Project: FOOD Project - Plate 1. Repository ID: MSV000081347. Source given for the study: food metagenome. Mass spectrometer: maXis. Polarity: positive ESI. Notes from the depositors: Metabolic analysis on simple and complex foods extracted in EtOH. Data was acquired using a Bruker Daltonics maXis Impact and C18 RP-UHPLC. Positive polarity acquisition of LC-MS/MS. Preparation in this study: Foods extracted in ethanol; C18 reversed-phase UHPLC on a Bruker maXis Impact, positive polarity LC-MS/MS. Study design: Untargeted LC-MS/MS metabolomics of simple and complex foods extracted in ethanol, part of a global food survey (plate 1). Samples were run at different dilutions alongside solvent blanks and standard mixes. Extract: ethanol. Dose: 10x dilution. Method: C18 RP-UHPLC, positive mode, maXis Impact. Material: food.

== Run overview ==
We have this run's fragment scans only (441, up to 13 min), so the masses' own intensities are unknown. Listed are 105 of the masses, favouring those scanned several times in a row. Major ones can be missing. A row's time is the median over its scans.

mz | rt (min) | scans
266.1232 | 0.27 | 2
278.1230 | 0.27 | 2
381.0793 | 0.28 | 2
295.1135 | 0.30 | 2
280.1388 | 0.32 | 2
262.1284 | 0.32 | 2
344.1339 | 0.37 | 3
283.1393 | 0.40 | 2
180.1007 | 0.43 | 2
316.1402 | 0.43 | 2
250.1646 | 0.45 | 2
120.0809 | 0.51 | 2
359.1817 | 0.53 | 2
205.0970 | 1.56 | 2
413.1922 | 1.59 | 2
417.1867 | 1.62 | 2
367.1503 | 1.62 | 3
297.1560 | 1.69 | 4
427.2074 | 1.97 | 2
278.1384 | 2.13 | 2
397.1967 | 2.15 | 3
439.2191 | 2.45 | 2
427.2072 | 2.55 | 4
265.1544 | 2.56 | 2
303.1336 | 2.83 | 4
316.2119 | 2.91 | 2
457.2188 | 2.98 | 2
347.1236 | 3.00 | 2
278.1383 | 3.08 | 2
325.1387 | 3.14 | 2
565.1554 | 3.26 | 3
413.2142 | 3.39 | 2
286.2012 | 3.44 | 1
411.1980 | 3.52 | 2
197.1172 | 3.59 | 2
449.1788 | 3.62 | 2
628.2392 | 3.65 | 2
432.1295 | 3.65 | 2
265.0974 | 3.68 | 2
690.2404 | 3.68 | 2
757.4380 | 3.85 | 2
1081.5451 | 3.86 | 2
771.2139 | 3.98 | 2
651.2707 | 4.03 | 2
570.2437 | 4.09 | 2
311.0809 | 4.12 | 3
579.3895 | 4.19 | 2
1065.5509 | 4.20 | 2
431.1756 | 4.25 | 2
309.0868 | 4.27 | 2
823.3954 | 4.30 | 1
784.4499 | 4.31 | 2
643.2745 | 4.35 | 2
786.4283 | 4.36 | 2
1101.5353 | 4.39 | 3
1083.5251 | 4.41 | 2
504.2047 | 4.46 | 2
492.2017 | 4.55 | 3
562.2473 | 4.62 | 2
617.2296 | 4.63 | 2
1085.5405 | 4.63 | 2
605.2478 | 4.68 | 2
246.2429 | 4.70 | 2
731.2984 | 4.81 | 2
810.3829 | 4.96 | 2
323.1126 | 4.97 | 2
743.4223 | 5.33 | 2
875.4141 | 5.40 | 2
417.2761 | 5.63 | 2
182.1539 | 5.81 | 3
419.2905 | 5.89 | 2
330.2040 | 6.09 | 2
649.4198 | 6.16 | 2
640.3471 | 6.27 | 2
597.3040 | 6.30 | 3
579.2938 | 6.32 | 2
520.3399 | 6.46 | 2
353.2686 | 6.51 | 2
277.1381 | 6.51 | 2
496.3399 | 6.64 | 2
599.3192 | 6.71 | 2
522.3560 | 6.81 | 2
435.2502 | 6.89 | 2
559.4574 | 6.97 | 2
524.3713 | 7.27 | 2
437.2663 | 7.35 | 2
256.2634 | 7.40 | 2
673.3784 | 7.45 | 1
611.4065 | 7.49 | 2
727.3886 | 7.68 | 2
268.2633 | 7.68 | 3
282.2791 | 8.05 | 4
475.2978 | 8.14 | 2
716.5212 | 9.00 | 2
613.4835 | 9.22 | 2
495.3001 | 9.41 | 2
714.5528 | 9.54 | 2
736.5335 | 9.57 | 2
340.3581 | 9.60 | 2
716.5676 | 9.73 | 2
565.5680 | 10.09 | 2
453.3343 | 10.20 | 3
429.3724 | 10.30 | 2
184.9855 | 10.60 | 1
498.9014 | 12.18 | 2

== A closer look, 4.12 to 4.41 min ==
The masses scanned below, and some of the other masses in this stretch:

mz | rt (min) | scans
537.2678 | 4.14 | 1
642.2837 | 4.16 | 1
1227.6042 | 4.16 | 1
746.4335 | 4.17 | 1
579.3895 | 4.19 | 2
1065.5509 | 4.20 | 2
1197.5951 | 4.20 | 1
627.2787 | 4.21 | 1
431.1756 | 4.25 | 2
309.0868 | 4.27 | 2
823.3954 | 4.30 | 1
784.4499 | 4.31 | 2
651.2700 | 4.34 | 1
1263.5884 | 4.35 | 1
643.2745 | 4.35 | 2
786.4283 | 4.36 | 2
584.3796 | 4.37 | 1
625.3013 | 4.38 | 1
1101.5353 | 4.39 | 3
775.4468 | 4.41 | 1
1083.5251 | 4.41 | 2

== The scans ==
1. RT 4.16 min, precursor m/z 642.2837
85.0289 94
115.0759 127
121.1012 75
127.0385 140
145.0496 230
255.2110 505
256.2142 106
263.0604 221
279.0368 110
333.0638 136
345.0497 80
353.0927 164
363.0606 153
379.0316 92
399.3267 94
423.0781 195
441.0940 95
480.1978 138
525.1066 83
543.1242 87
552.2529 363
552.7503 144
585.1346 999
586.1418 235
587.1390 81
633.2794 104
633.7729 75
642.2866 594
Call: Small ions: 121.1012 C9H13+, 115.0759 C6H11O2+, 85.0289 C4H5O2+. Formula: undetermined. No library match.

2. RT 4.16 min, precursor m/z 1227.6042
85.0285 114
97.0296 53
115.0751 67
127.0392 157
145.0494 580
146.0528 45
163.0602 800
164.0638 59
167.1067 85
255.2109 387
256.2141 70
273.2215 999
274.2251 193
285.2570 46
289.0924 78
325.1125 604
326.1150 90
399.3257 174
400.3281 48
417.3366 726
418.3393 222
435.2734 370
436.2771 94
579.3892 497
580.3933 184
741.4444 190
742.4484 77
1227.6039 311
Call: Tentatively CC(CCC1(O)OC2CC3C4CCC5CC(OC6OC(CO)C(OC7OC(CO)C(O)C(OC8OC(CO)C(O)C(O)C8O)C7OC7OC(CO)C(O)C(O)C7O)C(O)C6O)CCC5(C)C4CCC3(C)C2C1C)COC1OC(CO)C(O)C(O)C1O or a related isomer (C57H96O29, [M+H-H2O]+). Likely class: Steroids and steroid derivatives.
Peak assignments: 85.0285 C4H5O2+; 115.0751 C6H11O2+; 127.0392 C6H7O3+; 145.0494 C6H9O4+; 163.0602 C6H11O5+; 167.1067 C10H15O2+; 255.2109 C19H27+; 273.2215 C19H29O+; 285.2570 C21H33+; 289.0924 C12H17O8+; 325.1125 C12H21O10+; 399.3257 C27H43O2+; 417.3366 C27H45O3+; 435.2734 C25H39O6+; 741.4444 C39H65O13+; 1227.6039 precursor

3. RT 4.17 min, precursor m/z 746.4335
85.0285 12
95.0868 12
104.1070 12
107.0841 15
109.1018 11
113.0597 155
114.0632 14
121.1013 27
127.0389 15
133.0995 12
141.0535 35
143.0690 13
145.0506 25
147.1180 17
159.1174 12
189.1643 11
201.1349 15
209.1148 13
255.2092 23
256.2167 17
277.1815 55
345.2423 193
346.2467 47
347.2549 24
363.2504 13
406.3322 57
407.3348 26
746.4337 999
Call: Small ions: 159.1174 C12H15+, 127.0389 C6H7O3+, 121.1013 C9H13+, 113.0597 C6H9O2+, 109.1018 C8H13+, 104.1070 C5H14NO+, 85.0285 C4H5O2+. Formula: undetermined. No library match.

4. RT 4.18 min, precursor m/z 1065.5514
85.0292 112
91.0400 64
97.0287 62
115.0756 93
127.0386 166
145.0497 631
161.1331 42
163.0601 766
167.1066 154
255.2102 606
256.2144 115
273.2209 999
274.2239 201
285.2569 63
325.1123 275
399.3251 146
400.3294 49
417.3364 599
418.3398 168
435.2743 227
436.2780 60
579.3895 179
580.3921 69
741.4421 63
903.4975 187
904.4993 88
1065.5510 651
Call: Ion formula C51H85O23+; adduct and structure open. Likely class: Steroids and steroid derivatives.
Peak assignments: 85.0292 C4H5O2+; 91.0400 C3H7O3+; 97.0287 C5H5O2+; 115.0756 C6H11O2+; 127.0386 C6H7O3+; 145.0497 C6H9O4+; 161.1331 C12H17+; 163.0601 C6H11O5+; 167.1066 C10H15O2+; 255.2102 C19H27+; 273.2209 C19H29O+; 325.1123 C12H21O10+; 399.3251 C27H43O2+; 417.3364 C27H45O3+; 435.2743 C25H39O6+; 741.4421 C39H65O13+; 903.4975 C45H75O18+ loss of C6H10O5; 1065.5510 precursor

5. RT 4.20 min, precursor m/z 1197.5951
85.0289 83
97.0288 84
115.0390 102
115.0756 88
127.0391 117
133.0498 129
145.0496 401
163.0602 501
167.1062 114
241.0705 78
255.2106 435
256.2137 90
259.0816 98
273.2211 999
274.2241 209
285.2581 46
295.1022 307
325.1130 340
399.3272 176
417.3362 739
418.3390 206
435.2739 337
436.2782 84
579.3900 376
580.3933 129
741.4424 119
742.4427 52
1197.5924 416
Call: Tentatively CC1CCC2(OC1)OC1CC3C4CCC5CC(OC6OC(CO)C(OC7OC(CO)C(O)C(OC8OC(CO)C(O)C(OC9OCC(O)C(O)C9O)C8O)C7OC7OC(CO)C(O)C(O)C7O)C(O)C6O)CCC5(C)C4CCC3(C)C1C2C or a related isomer (C56H92O27, [M+H]+). Likely class: Steroids and steroid derivatives.
Peak assignments: 85.0289 C4H5O2+; 97.0288 C5H5O2+; 115.0390 C5H7O3+; 115.0756 C6H11O2+; 127.0391 C6H7O3+; 133.0498 C5H9O4+; 145.0496 C6H9O4+; 163.0602 C6H11O5+; 167.1062 C10H15O2+; 241.0705 C11H13O6+; 255.2106 C19H27+; 259.0816 C11H15O7+; 273.2211 C19H29O+; 285.2581 C21H33+; 295.1022 C11H19O9+; 325.1130 C12H21O10+; 399.3272 C27H43O2+; 417.3362 C27H45O3+; 435.2739 C25H39O6+; 741.4424 C39H65O13+; 1197.5924 precursor

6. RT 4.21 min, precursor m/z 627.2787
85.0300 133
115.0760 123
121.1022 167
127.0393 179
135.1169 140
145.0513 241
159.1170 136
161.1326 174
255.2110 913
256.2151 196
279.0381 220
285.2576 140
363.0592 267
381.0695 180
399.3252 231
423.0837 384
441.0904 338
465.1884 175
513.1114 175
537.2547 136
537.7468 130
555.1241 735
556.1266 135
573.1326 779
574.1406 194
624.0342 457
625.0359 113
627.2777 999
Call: Small ions: 161.1326 C12H17+, 159.1170 C12H15+, 145.0513 C7H5N4+, 135.1169 C10H15+, 127.0393 C6H7O3+, 115.0760 C6H11O2+. Formula: undetermined. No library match.

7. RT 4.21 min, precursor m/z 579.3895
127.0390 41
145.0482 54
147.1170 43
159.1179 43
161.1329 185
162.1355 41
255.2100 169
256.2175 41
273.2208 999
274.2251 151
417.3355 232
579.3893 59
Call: [M+H]+ of C33H54O8; probably Timosaponin a1, CC1CCC2(OC1)OC1CC3C4CCC5CC(OC6OC(CO)C(O)C(O)C6O)CCC5(C)C4CCC3(C)C1C2C or a near isomer.
Peak assignments: 127.0390 C6H7O3+; 147.1170 C11H15+; 159.1179 C12H15+; 161.1329 C12H17+; 273.2208 C19H29O+; 417.3355 C27H45O3+ loss of C6H10O5; 579.3893 precursor
Candidates, with the chance of each: Timosaponin a1, CC1CCC2(OC1)OC1CC3C4CCC5CC(OC6OC(CO)C(O)C(O)C6O)CCC5(C)C4CCC3(C)C1C2C as [M+H]+ 48%; Asparagoside B, CC(CCC1(O)OC2CC3C4CCC5CC(O)CCC5(C)C4CCC3(C)C2C1C)COC1OC(CO)C(O)C(O)C1O as [M+H-H2O]+ 5%; CC1CCC2(OC1)OC1CC3C4CCC5CC(OC(O)C(O)=C(O)C(O)CCO)CCC5(C)C4CCC3(C)C1C2C as [M+H]+ 3%; none of these 44%

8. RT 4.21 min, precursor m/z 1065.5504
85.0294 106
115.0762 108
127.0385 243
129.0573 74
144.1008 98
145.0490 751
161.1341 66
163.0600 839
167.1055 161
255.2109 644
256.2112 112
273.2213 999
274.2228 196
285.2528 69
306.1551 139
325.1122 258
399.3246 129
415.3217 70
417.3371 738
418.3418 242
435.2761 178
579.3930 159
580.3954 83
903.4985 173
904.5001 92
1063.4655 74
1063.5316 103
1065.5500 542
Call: [M+H-H2O]+ of C51H86O24: Tomatoside A, CC(CCC1(O)OC2CC3C4CCC5CC(OC6OC(CO)C(OC7OC(CO)C(O)C(O)C7OC7OC(CO)C(O)C(O)C7O)C(O)C6O)CCC5(C)C4CCC3(C)C2C1C)COC1OC(CO)C(O)C(O)C1O, or an isomer much like it. Likely class: Steroids and steroid derivatives.
Peak assignments: 85.0294 C4H5O2+; 115.0762 C6H11O2+; 127.0385 C6H7O3+; 145.0490 C6H9O4+; 163.0600 C6H11O5+; 255.2109 C19H27+; 273.2213 C19H29O+; 325.1122 C12H21O10+; 415.3217 C27H43O3+; 417.3371 C27H45O3+; 435.2761 C25H39O6+; 903.4985 C45H75O18+ loss of C6H10O5; 1065.5500 precursor

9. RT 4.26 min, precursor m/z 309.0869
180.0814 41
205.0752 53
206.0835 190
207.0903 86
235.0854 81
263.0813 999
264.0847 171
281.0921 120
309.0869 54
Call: [M+H]+ of C17H12N2O4, probably Flazin, O=C(O)c1cc2c([nH]c3ccccc32)c(-c2ccc(CO)o2)n1. Likely class: Harmala alkaloids.
Peak assignments: 180.0814 C13H10N+ loss of C4H3NO4; 206.0835 C14H10N2+•; 263.0813 C16H11N2O2+ loss of CH2O2; 281.0921 C16H13N2O3+ loss of CO; 309.0869 precursor
Candidates for C17H12N2O4 [M+H]+, with the chance of each: Flazin, O=C(O)c1cc2c([nH]c3ccccc32)c(-c2ccc(CO)o2)n1 81%; none of these 19%

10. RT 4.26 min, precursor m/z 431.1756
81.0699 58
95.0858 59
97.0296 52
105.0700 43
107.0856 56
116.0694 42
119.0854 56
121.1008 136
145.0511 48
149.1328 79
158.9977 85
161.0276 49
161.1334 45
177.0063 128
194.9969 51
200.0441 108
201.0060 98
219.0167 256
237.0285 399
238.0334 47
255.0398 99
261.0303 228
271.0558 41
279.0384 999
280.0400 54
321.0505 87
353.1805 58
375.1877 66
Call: Small ions: 149.1328 C11H17+, 121.1008 C9H13+, 119.0854 C9H11+, 107.0856 C8H11+, 95.0858 C7H11+, 81.0699 C6H9+. Formula: undetermined. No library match.

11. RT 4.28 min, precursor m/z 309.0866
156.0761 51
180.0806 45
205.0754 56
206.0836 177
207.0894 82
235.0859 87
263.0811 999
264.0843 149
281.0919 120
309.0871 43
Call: [M+H]+ of C17H12N2O4, probably Flazin, O=C(O)c1cc2c([nH]c3ccccc32)c(-c2ccc(CO)o2)n1. Likely class: Harmala alkaloids.
Peak assignments: 180.0806 C13H10N+ loss of C4H3NO4; 205.0754 C14H9N2+ loss of C3H4O4; 206.0836 C14H10N2+•; 235.0859 C15H11N2O+ loss of C2H2O3; 263.0811 C16H11N2O2+ loss of CH2O2; 281.0919 C16H13N2O3+ loss of CO; 309.0871 precursor
Candidates for C17H12N2O4 [M+H]+, with the chance of each: Flazin, O=C(O)c1cc2c([nH]c3ccccc32)c(-c2ccc(CO)o2)n1 81%; none of these 19%

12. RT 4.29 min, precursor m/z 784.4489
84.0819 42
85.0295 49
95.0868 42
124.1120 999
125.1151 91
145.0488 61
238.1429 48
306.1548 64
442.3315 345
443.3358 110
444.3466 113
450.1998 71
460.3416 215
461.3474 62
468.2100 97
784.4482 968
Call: Mass differences fit C12H20O10 to 460.3416. Small ions: 124.1120 C8H14N+. Formula: undetermined. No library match.

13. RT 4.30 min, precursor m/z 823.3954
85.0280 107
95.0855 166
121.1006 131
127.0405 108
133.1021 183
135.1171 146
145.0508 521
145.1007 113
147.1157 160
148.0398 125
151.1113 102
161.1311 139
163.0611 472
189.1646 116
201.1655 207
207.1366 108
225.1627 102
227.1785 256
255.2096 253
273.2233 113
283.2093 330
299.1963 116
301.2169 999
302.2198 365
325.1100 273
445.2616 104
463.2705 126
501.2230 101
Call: Small ions: 145.0508 C7H5N4+, 135.1171 C10H15+, 95.0855 C7H11+, 85.0280 C4H5O2+. Formula: undetermined. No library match.

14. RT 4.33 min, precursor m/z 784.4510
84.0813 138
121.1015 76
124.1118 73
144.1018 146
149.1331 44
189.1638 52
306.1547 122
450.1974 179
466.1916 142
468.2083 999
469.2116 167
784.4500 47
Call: Small ions: 144.1018 C7H14NO2+, 124.1118 C8H14N+, 121.1015 C9H13+, 84.0813 C5H10N+. Formula: undetermined. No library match.

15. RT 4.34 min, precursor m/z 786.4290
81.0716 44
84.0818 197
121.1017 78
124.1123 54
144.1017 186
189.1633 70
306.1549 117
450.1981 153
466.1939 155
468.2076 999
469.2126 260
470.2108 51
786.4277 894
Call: Small ions: 124.1123 C8H14N+, 121.1017 C9H13+. Formula: undetermined. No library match.

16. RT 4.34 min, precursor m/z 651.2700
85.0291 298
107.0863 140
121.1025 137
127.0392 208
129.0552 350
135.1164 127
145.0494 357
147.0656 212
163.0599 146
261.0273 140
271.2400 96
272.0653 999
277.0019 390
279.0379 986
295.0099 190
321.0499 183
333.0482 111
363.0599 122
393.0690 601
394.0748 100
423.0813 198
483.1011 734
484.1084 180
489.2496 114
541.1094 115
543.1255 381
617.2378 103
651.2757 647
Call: Small ions: 147.0656 C6H11O4+, 135.1164 C10H15+, 129.0552 C6H9O3+, 127.0392 C6H7O3+, 85.0291 C4H5O2+. Formula: undetermined. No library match.

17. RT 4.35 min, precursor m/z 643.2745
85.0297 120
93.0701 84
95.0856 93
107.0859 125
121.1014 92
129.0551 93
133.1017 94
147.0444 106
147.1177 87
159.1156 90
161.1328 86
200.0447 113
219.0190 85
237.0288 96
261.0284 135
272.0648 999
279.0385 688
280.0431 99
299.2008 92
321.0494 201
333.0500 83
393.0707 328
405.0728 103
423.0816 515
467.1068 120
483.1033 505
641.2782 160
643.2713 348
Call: Small ions: 161.1328 C12H17+, 147.1177 C11H15+, 133.1017 C10H13+, 129.0551 C6H9O3+, 121.1014 C9H13+, 107.0859 C8H11+, 95.0856 C7H11+, 93.0701 C7H9+. Formula: undetermined. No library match.

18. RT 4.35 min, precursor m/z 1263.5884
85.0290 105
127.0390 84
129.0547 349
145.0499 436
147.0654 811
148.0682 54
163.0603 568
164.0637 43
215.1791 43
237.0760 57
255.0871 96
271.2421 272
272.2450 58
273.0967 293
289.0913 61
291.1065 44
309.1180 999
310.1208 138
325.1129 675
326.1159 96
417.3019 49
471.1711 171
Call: Tentatively C=CC(C)(CCC=C(C)CCC=C(C)CCC=C(C)COC1OC(COC2OC(C)C(O)C(O)C2O)C(O)C(O)C1OC1OC(CO)C(O)C(O)C1O)OC1OC(CO)C(OC2OC(CO)C(O)C(O)C2O)C(O)C1OC1OC(CO)C(O)C(O)C1O or a related isomer (C56H94O31, [M+H]+). Likely class: Prenol lipids.
Peak assignments: 85.0290 C4H5O2+; 127.0390 C6H7O3+; 129.0547 C6H9O3+; 145.0499 C6H9O4+; 147.0654 C6H11O4+; 163.0603 C6H11O5+; 215.1791 C16H23+; 237.0760 C12H13O5+; 255.0871 C12H15O6+; 271.2421 C20H31+; 273.0967 C12H17O7+; 289.0913 C12H17O8+; 309.1180 C12H21O9+; 325.1129 C12H21O10+; 417.3019 C26H41O4+; 471.1711 C18H31O14+

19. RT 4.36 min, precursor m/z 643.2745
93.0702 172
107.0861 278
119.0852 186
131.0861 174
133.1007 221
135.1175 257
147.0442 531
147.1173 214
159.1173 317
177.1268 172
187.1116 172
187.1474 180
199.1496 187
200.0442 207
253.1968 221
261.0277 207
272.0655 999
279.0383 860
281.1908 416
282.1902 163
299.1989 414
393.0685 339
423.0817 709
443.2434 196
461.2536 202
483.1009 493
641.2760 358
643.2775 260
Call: Ion C32H36FN10O2S+; neutral C32H35FN10O2S, RDBE 20; structure open.
Peak assignments: 119.0852 C9H11+; 133.1007 C10H13+; 187.1116 C13H15O+; 187.1474 C14H19+; 199.1496 C12H20FO+; 253.1968 C16H26FO+; 272.0655 C14H11FN3S+; 423.0817 C23H12FN6S+; 483.1009 C23H14FN9OS+•; 643.2775 precursor

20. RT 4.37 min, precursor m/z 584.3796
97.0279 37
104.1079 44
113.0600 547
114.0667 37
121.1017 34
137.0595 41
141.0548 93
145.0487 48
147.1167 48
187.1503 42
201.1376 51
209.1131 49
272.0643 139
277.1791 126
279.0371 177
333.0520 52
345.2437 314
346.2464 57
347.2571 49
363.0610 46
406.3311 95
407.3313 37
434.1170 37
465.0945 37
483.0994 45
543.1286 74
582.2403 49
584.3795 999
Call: Small ions: 147.1167 C11H15+, 141.0548 C7H9O3+, 121.1017 C9H13+, 113.0600 C6H9O2+. Formula: undetermined. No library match.

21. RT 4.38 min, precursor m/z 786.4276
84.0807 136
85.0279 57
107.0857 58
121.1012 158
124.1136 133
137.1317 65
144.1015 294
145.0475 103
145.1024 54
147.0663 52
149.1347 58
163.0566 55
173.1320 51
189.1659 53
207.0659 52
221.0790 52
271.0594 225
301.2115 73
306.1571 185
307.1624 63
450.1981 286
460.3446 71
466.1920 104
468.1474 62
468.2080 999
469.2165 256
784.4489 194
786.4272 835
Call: Small ions: 121.1012 C9H13+, 107.0857 C8H11+, 85.0279 C4H5O2+, 84.0807 C5H10N+. Formula: undetermined. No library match.

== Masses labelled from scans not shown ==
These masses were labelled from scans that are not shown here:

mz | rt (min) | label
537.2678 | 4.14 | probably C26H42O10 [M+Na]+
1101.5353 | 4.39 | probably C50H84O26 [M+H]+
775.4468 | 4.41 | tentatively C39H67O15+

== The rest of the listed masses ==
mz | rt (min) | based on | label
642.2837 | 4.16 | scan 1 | unknown
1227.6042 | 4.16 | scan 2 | tentatively CC(CCC1(O)OC2CC3C4CCC5CC(OC6OC(CO)C(OC7OC(CO)C(O)C(OC8OC(CO)C(O)C(O)C8O)C7OC7OC(CO)C(O)C(O)C7O)C(O)C6O)CCC5(C)C4CCC3(C)C2C1C)COC1OC(CO)C(O)C(O)C1O or an isomer, C57H96O29 [M+H-H2O]+
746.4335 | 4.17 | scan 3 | unknown
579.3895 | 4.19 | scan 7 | likely Timosaponin a1 or an isomer, C33H54O8 [M+H]+
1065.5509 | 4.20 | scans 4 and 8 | Tomatoside A or an isomer, C51H86O24 [M+H-H2O]+
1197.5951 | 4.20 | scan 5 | tentatively CC1CCC2(OC1)OC1CC3C4CCC5CC(OC6OC(CO)C(OC7OC(CO)C(O)C(OC8OC(CO)C(O)C(OC9OCC(O)C(O)C9O)C8O)C7OC7OC(CO)C(O)C(O)C7O)C(O)C6O)CCC5(C)C4CCC3(C)C1C2C or an isomer, C56H92O27 [M+H]+
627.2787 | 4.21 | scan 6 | unknown
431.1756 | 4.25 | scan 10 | unknown
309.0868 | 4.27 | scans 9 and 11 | likely Flazin, C17H12N2O4 [M+H]+
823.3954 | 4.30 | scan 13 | unknown
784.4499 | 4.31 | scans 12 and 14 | unknown
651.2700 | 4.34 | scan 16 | unknown
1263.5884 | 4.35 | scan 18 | tentatively C=CC(C)(CCC=C(C)CCC=C(C)CCC=C(C)COC1OC(COC2OC(C)C(O)C(O)C2O)C(O)C(O)C1OC1OC(CO)C(O)C(O)C1O)OC1OC(CO)C(OC2OC(CO)C(O)C(O)C2O)C(O)C1OC1OC(CO)C(O)C(O)C1O or an isomer, C56H94O31 [M+H]+
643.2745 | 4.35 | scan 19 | C32H36FN10O2S+
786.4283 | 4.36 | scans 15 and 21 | unknown
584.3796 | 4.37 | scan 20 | unknown
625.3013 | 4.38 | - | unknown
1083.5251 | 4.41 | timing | probably [M+H-H2O]+ of the molecule that gives 1101.5353 (C50H84O26)

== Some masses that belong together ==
- At 4.39 min, 2 masses probably come from one molecule, C50H84O26: 1101.5353 [M+H]+ and 1083.5251 [M+H-H2O]+.